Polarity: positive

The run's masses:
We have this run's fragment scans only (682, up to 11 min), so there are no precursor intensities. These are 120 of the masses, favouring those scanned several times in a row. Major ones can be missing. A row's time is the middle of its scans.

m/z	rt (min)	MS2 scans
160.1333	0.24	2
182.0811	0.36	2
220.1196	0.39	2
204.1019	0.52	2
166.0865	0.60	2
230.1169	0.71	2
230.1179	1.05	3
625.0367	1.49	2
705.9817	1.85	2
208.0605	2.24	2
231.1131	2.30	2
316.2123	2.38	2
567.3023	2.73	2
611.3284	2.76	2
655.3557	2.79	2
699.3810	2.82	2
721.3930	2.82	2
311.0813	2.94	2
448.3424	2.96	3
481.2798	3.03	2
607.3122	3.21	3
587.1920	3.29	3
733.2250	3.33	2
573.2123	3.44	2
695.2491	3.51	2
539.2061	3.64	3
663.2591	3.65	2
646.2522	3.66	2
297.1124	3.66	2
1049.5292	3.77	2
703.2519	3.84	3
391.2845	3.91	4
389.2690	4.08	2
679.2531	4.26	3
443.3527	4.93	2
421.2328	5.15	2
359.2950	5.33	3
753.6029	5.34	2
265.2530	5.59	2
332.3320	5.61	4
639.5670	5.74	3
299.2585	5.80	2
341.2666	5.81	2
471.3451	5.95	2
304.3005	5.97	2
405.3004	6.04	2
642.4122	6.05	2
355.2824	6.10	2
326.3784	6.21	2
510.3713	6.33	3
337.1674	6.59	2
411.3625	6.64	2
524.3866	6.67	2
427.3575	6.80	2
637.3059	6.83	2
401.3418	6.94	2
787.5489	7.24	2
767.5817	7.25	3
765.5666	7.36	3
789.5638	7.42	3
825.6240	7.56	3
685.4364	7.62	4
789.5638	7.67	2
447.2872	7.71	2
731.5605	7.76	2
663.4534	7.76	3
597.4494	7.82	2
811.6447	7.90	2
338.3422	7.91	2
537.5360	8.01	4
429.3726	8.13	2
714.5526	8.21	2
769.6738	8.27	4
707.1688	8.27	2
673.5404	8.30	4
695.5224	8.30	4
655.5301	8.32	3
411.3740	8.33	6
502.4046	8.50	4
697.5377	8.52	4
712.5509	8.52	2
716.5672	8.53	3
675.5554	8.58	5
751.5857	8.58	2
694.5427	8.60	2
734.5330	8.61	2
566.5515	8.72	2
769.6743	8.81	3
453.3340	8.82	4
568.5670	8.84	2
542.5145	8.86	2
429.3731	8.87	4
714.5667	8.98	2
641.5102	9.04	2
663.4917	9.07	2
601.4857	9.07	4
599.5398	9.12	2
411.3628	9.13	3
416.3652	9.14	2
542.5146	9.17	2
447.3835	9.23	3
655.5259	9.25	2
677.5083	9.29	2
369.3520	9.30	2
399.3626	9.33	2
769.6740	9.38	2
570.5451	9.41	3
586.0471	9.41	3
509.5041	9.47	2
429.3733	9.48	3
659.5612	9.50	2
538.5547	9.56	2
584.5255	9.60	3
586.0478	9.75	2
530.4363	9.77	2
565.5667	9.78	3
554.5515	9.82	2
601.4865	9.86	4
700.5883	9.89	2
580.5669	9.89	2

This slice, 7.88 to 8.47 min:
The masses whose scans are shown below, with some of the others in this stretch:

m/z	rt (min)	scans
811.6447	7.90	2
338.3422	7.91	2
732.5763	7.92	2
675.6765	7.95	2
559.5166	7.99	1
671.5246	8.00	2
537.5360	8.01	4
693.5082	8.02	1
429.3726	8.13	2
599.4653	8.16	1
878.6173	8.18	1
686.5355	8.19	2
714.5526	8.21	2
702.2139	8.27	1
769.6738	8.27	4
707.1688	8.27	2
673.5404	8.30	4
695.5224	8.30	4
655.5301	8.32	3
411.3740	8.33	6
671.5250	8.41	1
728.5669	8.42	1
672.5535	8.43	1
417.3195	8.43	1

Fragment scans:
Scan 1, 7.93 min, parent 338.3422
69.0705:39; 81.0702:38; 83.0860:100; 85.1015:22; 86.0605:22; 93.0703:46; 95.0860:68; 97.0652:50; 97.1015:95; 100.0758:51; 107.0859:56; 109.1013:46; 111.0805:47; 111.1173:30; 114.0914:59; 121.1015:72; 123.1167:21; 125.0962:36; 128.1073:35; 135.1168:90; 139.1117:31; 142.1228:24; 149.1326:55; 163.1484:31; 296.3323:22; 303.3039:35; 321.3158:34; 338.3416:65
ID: The ion is C22H44NO+. Confidence 1.00. Class: Fatty Acyls.
Annotated peaks:
- 69.0705 C5H9+
- 81.0702 C6H9+
- 83.0860 C6H11+
- 85.1015 C6H13+
- 86.0605 C4H8NO+
- 93.0703 C7H9+
- 95.0860 C7H11+
- 97.0652 C6H9O+
- 97.1015 C7H13+
- 100.0758 C5H10NO+
- 107.0859 C8H11+
- 109.1013 C8H13+
- 111.0805 C7H11O+
- 111.1173 C8H15+
- 114.0914 C6H12NO+
- 121.1015 C9H13+
- 123.1167 C9H15+
- 125.0962 C8H13O+
- 128.1073 C7H14NO+
- 135.1168 C10H15+
- 139.1117 C9H15O+
- 142.1228 C8H16NO+
- 149.1326 C11H17+
- 163.1484 C12H19+
- 296.3323 C20H42N+
- 303.3039 C22H39+
- 321.3158 C22H41O+
- 338.3416 C22H44NO+ precursor

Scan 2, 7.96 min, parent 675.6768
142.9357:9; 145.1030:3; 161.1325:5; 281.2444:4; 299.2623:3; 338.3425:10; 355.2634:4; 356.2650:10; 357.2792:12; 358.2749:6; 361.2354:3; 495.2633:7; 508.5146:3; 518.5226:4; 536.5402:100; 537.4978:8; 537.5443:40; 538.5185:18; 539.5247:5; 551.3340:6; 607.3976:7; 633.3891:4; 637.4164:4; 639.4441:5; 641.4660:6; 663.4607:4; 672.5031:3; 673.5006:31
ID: Tentative composition C44H87N2O2+. Confidence 0.54.
Annotated peaks:
- 161.1325 C12H17+
- 338.3425 C22H44NO+
- 536.5402 C35H70NO2+

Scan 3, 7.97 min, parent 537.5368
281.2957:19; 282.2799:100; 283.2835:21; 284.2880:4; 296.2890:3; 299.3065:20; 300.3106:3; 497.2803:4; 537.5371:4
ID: Tentatively N-[2-(hexadecanoylamino)ethyl]hexadecanamide, CCCCCCCCCCCCCCCC(=O)NCCNC(=O)CCCCCCCCCCCCCCC or a related isomer (C34H68N2O2, [M+H]+). Confidence 0.68.
Annotated peaks:
- 281.2957 C18H37N2+
- 282.2799 C18H36NO+
- 299.3065 C18H39N2O+
- 537.5371 C34H69N2O2+ precursor

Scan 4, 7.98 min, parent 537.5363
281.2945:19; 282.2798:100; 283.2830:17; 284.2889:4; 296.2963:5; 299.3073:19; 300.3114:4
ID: Tentatively N-[2-(hexadecanoylamino)ethyl]hexadecanamide, CCCCCCCCCCCCCCCC(=O)NCCNC(=O)CCCCCCCCCCCCCCC or a related isomer (C34H68N2O2, [M+H]+). Confidence 0.68. Class: Fatty Acyls.
Annotated peaks:
- 281.2945 C18H37N2+
- 282.2798 C18H36NO+
- 296.2963 C19H38NO+
- 299.3073 C18H39N2O+

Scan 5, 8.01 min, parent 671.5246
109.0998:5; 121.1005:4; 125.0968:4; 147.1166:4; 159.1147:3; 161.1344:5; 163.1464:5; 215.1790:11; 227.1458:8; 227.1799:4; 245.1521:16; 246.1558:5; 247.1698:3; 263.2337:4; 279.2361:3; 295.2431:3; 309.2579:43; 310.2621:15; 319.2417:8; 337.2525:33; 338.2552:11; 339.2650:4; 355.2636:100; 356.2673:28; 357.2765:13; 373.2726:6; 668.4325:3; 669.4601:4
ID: Likely formula C42H70O6 ([M+H]+, ion C42H71O6+). This scan alone may not settle the call. Confidence 0.71.
Annotated peaks:
- 125.0968 C8H13O+
- 215.1790 C16H23+
- 309.2579 C23H33+
- 319.2417 C24H31+
- 337.2525 C24H33O+
- 355.2636 C24H35O2+

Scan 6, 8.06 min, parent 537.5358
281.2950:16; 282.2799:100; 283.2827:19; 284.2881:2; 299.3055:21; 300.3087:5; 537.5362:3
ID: Tentatively N-[2-(hexadecanoylamino)ethyl]hexadecanamide, CCCCCCCCCCCCCCCC(=O)NCCNC(=O)CCCCCCCCCCCCCCC or a related isomer (C34H68N2O2, [M+H]+). Confidence 0.68. Class: Fatty Acyls.
Annotated peaks:
- 281.2950 C18H37N2+
- 282.2799 C18H36NO+
- 299.3055 C18H39N2O+
- 537.5362 C34H69N2O2+ precursor

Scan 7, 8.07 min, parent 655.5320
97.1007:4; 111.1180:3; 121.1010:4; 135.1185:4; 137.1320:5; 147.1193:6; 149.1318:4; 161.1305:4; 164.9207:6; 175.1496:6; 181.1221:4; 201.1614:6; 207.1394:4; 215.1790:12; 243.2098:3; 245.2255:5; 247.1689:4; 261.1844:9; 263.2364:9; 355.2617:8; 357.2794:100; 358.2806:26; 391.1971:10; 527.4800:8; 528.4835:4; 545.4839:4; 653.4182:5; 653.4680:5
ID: Tentatively CCCCCC=CCC=CCCCCCCCC(=O)OC1CCC2(C)C(CCC3C2CC(O)C2(C)C(C(C)CCC(=O)O)CCC32)C1 or a related isomer (C42H70O5, [M+H]+). This scan alone may not settle the call. Confidence 0.55.
Possible structures for C42H70O5 [M+H]+ (probability):
- CCCCCC=CCC=CCCCCCCCC(=O)OC1CCC2(C)C(CCC3C2CC(O)C2(C)C(C(C)CCC(=O)O)CCC32)C1 (38%)
- not listed (62%)
Annotated peaks:
- 121.1010 C9H13+
- 137.1320 C10H17+
- 149.1318 C11H17+
- 215.1790 C16H23+
- 261.1844 C17H25O2+
- 263.2364 C18H31O+
- 357.2794 C24H37O2+

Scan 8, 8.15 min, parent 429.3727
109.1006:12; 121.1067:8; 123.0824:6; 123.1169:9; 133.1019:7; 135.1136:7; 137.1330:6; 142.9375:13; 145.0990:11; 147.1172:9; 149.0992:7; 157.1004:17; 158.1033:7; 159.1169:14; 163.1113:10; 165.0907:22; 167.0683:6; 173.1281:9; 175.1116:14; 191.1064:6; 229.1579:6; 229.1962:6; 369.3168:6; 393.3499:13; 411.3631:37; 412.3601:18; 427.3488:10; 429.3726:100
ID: The ion is C29H49O2+. Confidence 0.99.
Annotated peaks:
- 109.1006 C8H13+
- 123.1169 C9H15+
- 133.1019 C10H13+
- 137.1330 C10H17+
- 147.1172 C11H15+
- 157.1004 C12H13+
- 159.1169 C12H15+
- 163.1113 C11H15O+
- 165.0907 C10H13O2+
- 175.1116 C12H15O+
- 191.1064 C12H15O2+
- 229.1962 C17H25+
- 369.3168 C26H41O+
- 411.3631 C29H47O+
- 429.3726 C29H49O2+ precursor

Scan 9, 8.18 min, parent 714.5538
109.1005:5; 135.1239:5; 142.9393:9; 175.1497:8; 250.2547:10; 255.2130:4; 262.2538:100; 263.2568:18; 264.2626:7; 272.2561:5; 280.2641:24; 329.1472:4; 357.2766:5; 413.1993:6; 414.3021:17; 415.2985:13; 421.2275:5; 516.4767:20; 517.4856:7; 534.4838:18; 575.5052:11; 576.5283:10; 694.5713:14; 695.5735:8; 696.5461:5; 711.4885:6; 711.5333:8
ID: Likely formula C40H75NO9 ([M+H]+, ion C40H76NO9+). This scan alone may not settle the call. Confidence 0.88.
Annotated peaks:
- 109.1005 C8H13+
- 262.2538 C18H32N+
- 280.2641 C18H34NO+
- 516.4767 C34H62NO2+
- 575.5052 C37H67O4+

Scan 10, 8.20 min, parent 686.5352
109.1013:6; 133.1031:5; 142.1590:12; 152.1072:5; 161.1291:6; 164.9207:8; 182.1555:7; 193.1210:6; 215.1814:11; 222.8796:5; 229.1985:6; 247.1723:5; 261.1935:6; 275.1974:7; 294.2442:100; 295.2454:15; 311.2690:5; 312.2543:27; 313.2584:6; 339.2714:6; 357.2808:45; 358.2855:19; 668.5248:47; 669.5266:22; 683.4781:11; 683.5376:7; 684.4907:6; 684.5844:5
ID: Tentative composition C42H72NO6+. This scan alone may not settle the call. Confidence 0.78.
Annotated peaks:
- 109.1013 C8H13+
- 152.1072 C9H14NO+
- 294.2442 C18H32NO2+
- 312.2543 C18H34NO3+
- 668.5248 C42H70NO5+

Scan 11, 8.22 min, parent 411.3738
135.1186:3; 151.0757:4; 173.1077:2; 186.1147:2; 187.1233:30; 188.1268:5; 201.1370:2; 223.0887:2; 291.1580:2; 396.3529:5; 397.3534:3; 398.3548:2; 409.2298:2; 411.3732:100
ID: Tentative formulas, best first: C28H47N2+, score 0.29. Fragments with one fitting formula: 173.1077 C11H13N2+.

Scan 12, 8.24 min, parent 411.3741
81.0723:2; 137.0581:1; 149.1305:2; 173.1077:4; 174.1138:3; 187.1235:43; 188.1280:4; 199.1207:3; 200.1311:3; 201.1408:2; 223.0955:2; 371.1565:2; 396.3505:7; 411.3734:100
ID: Tentative formulas, best first: C28H47N2+, score 0.36. Fragments with one fitting formula: 173.1077 C11H13N2+.

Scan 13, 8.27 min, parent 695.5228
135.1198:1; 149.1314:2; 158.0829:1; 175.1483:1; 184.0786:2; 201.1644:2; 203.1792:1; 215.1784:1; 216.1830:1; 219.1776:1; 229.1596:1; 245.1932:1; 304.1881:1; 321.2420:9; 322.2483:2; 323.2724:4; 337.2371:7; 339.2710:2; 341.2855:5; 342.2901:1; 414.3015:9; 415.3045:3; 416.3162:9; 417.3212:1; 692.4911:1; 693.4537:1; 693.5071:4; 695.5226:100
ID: Tentative composition C42H72NaO6+. This scan alone may not settle the call.

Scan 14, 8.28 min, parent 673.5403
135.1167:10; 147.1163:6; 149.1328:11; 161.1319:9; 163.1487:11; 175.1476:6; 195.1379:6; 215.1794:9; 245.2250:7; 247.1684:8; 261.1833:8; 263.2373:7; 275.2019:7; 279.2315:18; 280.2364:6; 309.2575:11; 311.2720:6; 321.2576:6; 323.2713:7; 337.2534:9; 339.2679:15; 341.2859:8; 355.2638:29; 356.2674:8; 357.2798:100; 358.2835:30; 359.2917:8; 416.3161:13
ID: Tentative composition C42H73O6+. Confidence 0.55.
Possible structures for C42H72O6 [M+H]+ (probability):
- CCCCCCC(O)CC=CCCCCCCCC(=O)OC1CCC2(C)C(CCC3C2CC(O)C2(C)C(C(C)CCC(=O)O)CCC32)C1 (in silico) (7%)
- CCCCCCC(O)CC=CCCCCCCCC(=O)OC1CCC2(C)C(C1)CC(O)C1C2CCC2(C)C(C(C)CCC(=O)O)CCC12 (in silico) (4%)
- not listed (89%)
Annotated peaks:
- 135.1167 C10H15+
- 147.1163 C11H15+
- 149.1328 C11H17+
- 161.1319 C12H17+
- 163.1487 C12H19+
- 175.1476 C13H19+
- 195.1379 C12H19O2+
- 215.1794 C16H23+
- 263.2373 C18H31O+
- 275.2019 C18H27O2+
- 279.2315 C18H31O2+
- 309.2575 C23H33+
- 321.2576 C24H33+
- 337.2534 C24H33O+
- 339.2679 C24H35O+
- 355.2638 C24H35O2+
- 357.2798 C24H37O2+

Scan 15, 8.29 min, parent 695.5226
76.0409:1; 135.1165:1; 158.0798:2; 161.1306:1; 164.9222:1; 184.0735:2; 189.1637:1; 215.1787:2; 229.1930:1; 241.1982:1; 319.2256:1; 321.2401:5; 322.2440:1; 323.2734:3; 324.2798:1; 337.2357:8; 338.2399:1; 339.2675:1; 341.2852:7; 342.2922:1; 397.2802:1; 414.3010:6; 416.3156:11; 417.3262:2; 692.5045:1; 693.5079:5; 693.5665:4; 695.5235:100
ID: Tentative composition C42H72NaO6+. This scan alone may not settle the call.

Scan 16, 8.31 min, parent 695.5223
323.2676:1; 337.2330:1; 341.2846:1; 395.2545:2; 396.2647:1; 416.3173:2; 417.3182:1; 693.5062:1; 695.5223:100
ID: Tentative composition C42H72NaO6+. This scan alone may not settle the call.

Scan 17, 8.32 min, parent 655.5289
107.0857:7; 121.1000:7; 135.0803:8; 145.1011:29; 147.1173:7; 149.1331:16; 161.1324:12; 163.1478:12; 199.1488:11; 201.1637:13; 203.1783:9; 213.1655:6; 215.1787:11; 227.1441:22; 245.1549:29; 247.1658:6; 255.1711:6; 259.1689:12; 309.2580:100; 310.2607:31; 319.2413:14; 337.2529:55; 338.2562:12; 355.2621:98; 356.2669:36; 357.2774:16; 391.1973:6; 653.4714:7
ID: Likely formula C42H70O5 ([M+H]+, ion C42H71O5+). Confidence 0.95.
Possible structures for C42H70O5 [M+H]+ (probability):
- 12-keto lithocholic acid-oleic acid, CCCCCCCCC=CCCCCCCCC(=O)OC1CCC2(C)C(CCC3C2CC(=O)C2(C)C(C(C)CCC(=O)O)CCC32)C1 (in silico) (19%)
- not listed (81%)
Annotated peaks:
- 107.0857 C8H11+
- 135.0803 C9H11O+
- 145.1011 C11H13+
- 147.1173 C11H15+
- 149.1331 C11H17+
- 161.1324 C12H17+
- 163.1478 C12H19+
- 199.1488 C15H19+
- 201.1637 C15H21+
- 215.1787 C16H23+
- 227.1441 C16H19O+
- 245.1549 C16H21O2+
- 259.1689 C17H23O2+
- 309.2580 C23H33+
- 319.2413 C24H31+
- 337.2529 C24H33O+

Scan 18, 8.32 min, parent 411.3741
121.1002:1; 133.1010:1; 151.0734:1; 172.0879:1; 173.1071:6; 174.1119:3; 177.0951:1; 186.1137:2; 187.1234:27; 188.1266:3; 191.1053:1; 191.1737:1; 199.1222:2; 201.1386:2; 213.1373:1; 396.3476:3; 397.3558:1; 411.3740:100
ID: Tentative formulas, best first: C28H47N2+, score 0.45. Fragments with one fitting formula: 173.1071 C11H13N2+.

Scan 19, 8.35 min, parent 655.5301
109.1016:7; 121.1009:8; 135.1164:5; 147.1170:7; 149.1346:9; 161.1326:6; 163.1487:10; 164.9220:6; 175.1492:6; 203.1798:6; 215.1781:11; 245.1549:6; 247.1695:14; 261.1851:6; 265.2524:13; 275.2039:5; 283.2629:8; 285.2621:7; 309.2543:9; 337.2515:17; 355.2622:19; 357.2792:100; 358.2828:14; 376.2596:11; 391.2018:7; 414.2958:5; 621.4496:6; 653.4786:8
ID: Tentatively CCCCCC=CCC=CCCCCCCCC(=O)OC1CCC2(C)C(CCC3C2CC(O)C2(C)C(C(C)CCC(=O)O)CCC32)C1 or a related isomer (C42H70O5, [M+H]+). Confidence 0.56.
Possible structures for C42H70O5 [M+H]+ (probability):
- CCCCCC=CCC=CCCCCCCCC(=O)OC1CCC2(C)C(CCC3C2CC(O)C2(C)C(C(C)CCC(=O)O)CCC32)C1 (40%)
- not listed (60%)
Annotated peaks:
- 109.1016 C8H13+
- 121.1009 C9H13+
- 135.1164 C10H15+
- 147.1170 C11H15+
- 161.1326 C12H17+
- 163.1487 C12H19+
- 175.1492 C13H19+
- 203.1798 C15H23+
- 245.1549 C16H21O2+
- 247.1695 C16H23O2+
- 261.1851 C17H25O2+
- 265.2524 C18H33O+
- 283.2629 C18H35O2+
- 355.2622 C24H35O2+
- 357.2792 C24H37O2+

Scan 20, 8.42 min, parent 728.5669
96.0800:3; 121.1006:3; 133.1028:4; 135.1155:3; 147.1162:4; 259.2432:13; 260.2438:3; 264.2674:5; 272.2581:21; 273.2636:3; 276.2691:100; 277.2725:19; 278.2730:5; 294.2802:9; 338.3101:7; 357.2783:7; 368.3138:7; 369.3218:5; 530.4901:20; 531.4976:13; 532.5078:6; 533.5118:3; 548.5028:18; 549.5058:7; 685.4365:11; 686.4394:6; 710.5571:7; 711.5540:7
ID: Lipid HexCer 35:2;O3 (C41H77NO9, [M+H]+); chains and positions are not fixed. Confidence 0.94.
Annotated peaks:
- 259.2432 C19H31+
- 272.2581 C16H34NO2+
- 276.2691 C19H34N+
- 294.2802 C19H36NO+
- 357.2783 C24H37O2+
- 531.4976 C32H67O5+
- 532.5078 C35H66NO2+
- 548.5028 C35H66NO3+
- 710.5571 C41H76NO8+

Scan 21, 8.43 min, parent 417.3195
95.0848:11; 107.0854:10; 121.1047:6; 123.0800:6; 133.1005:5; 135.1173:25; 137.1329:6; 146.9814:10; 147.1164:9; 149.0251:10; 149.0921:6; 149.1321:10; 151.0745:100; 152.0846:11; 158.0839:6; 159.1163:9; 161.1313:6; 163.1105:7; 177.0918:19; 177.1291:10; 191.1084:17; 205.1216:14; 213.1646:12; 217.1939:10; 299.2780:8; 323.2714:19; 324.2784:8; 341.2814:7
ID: Tentative composition C26H42NO3+. What was isolated is the M+1 isotope of that ion.

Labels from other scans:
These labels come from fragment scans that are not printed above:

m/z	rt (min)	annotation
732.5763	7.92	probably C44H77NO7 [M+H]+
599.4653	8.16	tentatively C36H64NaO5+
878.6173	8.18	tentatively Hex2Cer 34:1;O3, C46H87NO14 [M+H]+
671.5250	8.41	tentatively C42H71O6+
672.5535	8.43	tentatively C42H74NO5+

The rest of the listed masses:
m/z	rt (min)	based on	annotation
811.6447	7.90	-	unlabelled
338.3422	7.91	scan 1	C22H44NO+
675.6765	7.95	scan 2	tentatively C44H87N2O2+
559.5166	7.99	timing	probably [M+Na]+ of the molecule that gives 537.5360 (tentatively N-[2-(hexadecanoylamino)ethyl]hexadecanamide or an isomer), usually a lab contaminant
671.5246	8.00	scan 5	probably C42H70O6 [M+H]+
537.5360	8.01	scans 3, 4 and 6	tentatively N-[2-(hexadecanoylamino)ethyl]hexadecanamide or an isomer, C34H68N2O2 [M+H]+, usually a lab contaminant
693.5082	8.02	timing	probably [M+Na]+ of the molecule that gives 671.5246 (C42H70O6)
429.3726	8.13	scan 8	C29H49O2+
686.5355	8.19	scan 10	tentatively C42H72NO6+
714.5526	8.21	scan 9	probably C40H75NO9 [M+H]+
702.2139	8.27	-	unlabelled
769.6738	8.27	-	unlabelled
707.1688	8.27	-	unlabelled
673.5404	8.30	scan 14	tentatively C42H73O6+
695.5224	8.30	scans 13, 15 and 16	tentatively C42H72NaO6+
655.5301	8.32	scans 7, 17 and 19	tentatively CCCCCC=CCC=CCCCCCCCC(=O)OC1CCC2(C)C(CCC3C2CC(O)C2(C)C(C(C)CCC(=O)O)CCC32)C1 or an isomer, C42H70O5 [M+H]+
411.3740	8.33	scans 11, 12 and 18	unlabelled
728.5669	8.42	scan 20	HexCer 35:2;O3, C41H77NO9 [M+H]+
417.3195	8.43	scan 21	perhaps an isotope peak of C26H42NO3+

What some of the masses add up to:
- At 8.00 min, 2 masses probably come from one molecule, C42H70O6: 671.5246 [M+H]+ and 693.5082 [M+Na]+.
- At 8.01 min, 2 masses probably come from one molecule, tentatively N-[2-(hexadecanoylamino)ethyl]hexadecanamide or an isomer (C34H68N2O2), usually a lab contaminant: 537.5360 [M+H]+ and 559.5166 [M+Na]+.